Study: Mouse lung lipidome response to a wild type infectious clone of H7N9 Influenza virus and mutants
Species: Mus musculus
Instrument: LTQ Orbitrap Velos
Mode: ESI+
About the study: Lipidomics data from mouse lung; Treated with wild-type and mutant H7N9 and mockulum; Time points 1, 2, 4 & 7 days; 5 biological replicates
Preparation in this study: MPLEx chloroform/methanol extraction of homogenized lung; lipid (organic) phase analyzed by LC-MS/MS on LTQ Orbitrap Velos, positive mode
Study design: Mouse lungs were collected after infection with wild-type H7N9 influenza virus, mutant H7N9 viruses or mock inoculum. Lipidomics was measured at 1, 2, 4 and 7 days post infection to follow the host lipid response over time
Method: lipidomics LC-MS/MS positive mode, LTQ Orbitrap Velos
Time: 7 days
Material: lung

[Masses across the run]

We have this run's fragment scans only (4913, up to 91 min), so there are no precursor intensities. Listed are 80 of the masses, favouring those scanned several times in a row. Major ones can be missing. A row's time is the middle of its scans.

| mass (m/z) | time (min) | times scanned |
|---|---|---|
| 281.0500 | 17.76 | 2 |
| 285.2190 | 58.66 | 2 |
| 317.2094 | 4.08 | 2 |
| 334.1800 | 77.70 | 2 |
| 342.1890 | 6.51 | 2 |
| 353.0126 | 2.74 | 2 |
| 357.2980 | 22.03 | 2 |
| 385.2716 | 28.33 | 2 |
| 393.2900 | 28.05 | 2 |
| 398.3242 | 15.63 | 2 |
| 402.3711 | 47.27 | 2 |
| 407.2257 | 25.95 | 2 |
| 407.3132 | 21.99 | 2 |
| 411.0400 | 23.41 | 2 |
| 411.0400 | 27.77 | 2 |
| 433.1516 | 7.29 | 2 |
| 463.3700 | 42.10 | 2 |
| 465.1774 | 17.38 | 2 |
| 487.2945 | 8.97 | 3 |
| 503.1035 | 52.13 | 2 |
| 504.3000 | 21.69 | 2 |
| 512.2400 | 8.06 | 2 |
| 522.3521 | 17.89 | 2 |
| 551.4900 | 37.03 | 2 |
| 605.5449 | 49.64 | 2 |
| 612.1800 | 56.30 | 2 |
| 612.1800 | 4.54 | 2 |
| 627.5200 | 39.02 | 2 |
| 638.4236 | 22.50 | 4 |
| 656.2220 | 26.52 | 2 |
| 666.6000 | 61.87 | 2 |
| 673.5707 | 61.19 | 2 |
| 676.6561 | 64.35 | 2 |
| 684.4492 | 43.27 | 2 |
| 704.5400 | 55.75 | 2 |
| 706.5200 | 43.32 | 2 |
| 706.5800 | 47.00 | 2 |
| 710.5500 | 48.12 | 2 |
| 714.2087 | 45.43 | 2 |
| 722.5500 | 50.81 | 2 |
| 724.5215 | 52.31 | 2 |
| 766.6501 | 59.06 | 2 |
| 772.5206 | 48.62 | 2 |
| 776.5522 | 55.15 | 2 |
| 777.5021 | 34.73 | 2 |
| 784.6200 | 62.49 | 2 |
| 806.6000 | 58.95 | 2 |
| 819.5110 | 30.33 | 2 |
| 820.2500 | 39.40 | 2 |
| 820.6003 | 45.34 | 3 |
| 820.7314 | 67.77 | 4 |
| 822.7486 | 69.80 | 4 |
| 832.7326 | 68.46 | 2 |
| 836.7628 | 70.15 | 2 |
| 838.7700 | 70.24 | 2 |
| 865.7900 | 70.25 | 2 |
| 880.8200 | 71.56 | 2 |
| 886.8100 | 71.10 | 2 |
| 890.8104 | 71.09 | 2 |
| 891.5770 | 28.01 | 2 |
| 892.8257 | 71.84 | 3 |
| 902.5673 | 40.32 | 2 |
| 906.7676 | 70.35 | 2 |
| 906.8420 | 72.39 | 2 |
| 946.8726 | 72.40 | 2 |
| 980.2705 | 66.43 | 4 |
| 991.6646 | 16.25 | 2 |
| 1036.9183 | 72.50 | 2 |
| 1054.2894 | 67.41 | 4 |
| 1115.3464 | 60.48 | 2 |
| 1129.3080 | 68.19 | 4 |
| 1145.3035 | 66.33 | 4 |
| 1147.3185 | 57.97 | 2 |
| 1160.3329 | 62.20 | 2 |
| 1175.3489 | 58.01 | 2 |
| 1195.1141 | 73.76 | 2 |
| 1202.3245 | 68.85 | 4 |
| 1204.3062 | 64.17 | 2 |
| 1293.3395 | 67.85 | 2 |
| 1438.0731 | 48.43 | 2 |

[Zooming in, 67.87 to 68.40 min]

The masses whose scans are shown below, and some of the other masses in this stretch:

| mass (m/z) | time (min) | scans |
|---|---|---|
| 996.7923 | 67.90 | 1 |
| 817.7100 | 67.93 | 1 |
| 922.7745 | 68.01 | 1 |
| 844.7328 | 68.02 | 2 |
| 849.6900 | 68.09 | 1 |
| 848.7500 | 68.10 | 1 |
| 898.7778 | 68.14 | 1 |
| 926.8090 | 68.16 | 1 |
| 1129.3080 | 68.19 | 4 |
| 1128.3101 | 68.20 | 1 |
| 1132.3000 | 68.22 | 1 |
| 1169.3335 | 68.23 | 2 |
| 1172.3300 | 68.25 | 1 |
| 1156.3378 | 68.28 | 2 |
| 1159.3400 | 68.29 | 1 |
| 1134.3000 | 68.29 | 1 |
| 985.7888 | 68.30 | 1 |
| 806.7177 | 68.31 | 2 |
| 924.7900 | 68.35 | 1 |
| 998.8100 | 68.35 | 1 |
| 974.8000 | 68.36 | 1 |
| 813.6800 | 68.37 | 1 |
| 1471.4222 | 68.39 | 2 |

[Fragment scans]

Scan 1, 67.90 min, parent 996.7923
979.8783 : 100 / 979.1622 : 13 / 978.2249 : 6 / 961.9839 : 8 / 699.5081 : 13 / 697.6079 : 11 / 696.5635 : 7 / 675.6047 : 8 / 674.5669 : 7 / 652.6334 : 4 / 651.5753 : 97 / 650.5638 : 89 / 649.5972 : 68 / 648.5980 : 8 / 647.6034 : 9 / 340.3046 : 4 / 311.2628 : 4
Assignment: Ion formula probably C65H106NO6+.
Fragment ions: m/z 650.5638 C47H72N+; m/z 652.6334 C45H82NO+; m/z 674.5669 C42H76NO5+; m/z 675.6047 C47H79O2+; m/z 697.6079 C46H81O4+

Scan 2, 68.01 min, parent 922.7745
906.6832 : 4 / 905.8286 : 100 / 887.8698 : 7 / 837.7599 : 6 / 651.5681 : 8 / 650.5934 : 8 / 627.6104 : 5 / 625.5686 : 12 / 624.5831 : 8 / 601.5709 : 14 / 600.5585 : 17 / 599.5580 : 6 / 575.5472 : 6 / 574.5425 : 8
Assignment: Ion formula probably C59H104NO6+. A better scan would help confirm this. Much of the strong signal is not assigned to this ion.

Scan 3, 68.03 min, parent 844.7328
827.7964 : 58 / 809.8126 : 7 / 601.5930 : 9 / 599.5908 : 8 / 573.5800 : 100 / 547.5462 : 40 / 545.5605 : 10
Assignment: The ion is C53H98NO6+. Class: Glycerolipids. A better scan would help confirm this.
Fragment ions: m/z 545.5605 C38H73O+; m/z 599.5908 C38H79O4+

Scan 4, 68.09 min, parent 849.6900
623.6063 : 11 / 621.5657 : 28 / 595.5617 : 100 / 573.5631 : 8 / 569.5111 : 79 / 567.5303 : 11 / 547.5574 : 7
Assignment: Ion formula probably C53H94NaO6+.
Fragment ions: m/z 567.5303 C36H71O4+; m/z 569.5111 C35H69O5+; m/z 595.5617 C38H75O4+

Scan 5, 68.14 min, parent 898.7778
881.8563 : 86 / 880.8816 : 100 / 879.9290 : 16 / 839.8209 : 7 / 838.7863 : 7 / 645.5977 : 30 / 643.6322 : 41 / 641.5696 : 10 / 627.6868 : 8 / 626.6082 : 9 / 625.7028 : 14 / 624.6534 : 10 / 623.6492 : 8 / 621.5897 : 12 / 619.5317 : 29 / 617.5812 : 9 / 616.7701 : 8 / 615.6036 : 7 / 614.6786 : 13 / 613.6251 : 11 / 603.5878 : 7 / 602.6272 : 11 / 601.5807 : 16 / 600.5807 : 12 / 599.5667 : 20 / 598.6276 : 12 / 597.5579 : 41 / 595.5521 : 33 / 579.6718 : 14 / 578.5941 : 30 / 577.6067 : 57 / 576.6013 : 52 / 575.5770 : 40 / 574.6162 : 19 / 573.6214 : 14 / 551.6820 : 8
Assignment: Ion formula probably C57H104NO6+.

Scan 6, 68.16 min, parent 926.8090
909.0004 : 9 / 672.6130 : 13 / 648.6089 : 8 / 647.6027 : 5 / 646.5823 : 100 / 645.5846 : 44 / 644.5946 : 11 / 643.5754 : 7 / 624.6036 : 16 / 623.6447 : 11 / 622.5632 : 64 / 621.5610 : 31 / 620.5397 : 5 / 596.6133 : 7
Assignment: Ion formula probably C59H108NO6+.
Fragment ions: m/z 622.5632 C43H74O2+•; m/z 623.6447 C45H83+; m/z 624.6036 C43H78NO+; m/z 644.5946 C42H78NO3+; m/z 672.6130 C40H82NO6+

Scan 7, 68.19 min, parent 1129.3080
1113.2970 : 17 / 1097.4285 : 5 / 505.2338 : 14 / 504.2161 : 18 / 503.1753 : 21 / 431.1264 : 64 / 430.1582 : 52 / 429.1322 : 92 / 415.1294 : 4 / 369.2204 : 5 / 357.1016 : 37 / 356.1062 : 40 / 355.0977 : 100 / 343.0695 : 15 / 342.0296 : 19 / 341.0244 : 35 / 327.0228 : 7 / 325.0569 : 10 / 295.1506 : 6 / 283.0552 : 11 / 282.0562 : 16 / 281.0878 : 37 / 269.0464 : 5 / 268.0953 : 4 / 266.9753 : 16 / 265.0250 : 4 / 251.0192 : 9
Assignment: Likely siloxane background ion. A better scan would help confirm this.

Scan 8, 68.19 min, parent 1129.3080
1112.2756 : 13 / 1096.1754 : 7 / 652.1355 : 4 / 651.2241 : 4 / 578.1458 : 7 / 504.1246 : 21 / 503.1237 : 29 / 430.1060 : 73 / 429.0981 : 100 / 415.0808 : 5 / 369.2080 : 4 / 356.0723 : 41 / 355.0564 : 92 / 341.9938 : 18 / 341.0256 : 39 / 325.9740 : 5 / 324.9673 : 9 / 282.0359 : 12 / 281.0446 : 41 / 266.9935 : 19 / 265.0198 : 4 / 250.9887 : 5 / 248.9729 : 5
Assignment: Likely siloxane background ion. A better scan would help confirm this.

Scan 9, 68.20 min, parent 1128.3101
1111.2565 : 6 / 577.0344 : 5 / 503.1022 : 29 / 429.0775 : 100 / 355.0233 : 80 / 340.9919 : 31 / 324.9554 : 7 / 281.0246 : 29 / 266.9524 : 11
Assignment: Likely siloxane background ion. A better scan would help confirm this.

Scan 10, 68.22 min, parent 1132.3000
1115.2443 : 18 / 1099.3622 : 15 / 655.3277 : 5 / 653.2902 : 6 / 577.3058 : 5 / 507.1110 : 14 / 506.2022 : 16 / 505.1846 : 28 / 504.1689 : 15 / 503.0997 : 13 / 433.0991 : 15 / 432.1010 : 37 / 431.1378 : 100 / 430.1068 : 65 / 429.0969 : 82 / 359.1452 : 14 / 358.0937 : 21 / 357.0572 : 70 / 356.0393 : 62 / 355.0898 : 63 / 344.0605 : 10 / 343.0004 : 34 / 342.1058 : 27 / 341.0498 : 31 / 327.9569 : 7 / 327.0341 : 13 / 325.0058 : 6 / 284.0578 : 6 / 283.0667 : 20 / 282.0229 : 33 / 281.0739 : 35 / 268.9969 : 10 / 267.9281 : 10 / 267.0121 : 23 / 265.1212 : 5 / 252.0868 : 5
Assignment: Likely siloxane background ion. A better scan would help confirm this.

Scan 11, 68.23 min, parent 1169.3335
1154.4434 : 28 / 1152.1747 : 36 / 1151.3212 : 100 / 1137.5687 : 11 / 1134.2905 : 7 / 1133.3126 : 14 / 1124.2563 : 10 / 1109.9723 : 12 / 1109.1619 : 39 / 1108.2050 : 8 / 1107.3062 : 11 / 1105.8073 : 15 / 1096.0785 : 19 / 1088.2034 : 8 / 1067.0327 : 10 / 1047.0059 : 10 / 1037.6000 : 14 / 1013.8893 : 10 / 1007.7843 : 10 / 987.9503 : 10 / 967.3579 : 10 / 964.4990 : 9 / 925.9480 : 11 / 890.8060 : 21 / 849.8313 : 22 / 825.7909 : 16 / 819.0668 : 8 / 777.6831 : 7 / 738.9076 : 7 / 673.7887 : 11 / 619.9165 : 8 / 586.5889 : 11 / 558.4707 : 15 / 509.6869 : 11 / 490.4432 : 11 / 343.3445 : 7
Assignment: Mass differences fit H2O to 1151.3212, 2 H2O to 1133.3126.

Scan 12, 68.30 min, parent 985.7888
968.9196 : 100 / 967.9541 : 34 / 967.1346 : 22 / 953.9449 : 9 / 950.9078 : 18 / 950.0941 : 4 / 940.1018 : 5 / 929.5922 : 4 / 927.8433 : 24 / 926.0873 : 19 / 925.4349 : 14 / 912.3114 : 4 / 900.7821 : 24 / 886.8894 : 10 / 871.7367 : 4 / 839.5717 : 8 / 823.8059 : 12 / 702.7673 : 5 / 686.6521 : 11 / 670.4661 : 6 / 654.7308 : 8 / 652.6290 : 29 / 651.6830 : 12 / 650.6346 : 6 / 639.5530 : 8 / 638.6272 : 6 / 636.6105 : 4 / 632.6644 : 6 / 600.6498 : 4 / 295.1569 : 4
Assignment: Ion formula probably C63H105N2O6+. This ion alone may not settle the call.

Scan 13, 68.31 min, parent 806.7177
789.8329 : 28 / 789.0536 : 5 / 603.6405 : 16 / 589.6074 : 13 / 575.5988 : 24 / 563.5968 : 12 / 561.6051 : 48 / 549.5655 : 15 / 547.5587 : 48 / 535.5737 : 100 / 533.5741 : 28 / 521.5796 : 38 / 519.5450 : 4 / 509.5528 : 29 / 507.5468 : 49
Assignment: Ion formula probably C50H96NO6+.

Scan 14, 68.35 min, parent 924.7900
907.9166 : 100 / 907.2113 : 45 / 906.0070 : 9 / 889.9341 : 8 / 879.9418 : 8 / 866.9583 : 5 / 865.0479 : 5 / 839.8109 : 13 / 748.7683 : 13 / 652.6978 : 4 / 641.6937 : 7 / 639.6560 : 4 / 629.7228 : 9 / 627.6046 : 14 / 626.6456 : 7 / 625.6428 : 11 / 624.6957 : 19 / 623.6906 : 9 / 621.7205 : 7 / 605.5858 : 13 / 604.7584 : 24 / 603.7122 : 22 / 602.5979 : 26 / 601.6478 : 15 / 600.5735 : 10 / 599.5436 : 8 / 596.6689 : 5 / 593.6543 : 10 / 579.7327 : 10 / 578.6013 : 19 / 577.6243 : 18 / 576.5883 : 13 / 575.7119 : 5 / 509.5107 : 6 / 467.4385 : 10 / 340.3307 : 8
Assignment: Ion formula probably C59H106NO6+. A better scan would help confirm this.

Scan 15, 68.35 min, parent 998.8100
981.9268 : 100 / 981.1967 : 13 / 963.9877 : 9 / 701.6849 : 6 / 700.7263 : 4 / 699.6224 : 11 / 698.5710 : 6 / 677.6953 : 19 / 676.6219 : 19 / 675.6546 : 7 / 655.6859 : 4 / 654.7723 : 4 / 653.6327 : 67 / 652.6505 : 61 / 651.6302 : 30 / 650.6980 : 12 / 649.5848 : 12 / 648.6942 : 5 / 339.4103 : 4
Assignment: Ion formula probably C65H108NO6+.

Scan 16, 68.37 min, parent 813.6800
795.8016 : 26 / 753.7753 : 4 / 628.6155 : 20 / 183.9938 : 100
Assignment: Ion formula probably C47H94N2O6P+.

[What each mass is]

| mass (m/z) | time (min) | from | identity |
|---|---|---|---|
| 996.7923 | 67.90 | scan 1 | tentatively C65H106NO6+ |
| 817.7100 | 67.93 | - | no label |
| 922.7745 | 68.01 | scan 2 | tentatively C59H104NO6+ (the spectrum may be mixed) |
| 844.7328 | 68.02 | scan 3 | probably C53H98NO6+ |
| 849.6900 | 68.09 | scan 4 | tentatively C53H94NaO6+ |
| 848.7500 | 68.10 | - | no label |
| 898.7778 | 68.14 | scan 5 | tentatively C57H104NO6+ |
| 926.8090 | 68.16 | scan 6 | tentatively C59H108NO6+ |
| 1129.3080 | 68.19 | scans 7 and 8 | probably a siloxane background ion |
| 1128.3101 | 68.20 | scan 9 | probably a siloxane background ion |
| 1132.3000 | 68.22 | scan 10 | probably a siloxane background ion |
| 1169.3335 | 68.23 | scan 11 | no label |
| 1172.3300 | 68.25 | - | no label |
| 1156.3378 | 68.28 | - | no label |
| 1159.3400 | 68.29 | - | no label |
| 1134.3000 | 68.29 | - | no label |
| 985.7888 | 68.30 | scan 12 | tentatively C63H105N2O6+ |
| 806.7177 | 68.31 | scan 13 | tentatively C50H96NO6+ |
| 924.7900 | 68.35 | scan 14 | tentatively C59H106NO6+ |
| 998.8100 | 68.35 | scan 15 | tentatively C65H108NO6+ |
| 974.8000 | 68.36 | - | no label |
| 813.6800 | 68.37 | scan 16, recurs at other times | tentatively C47H94N2O6P+ (perhaps background, or a peak's tail) |
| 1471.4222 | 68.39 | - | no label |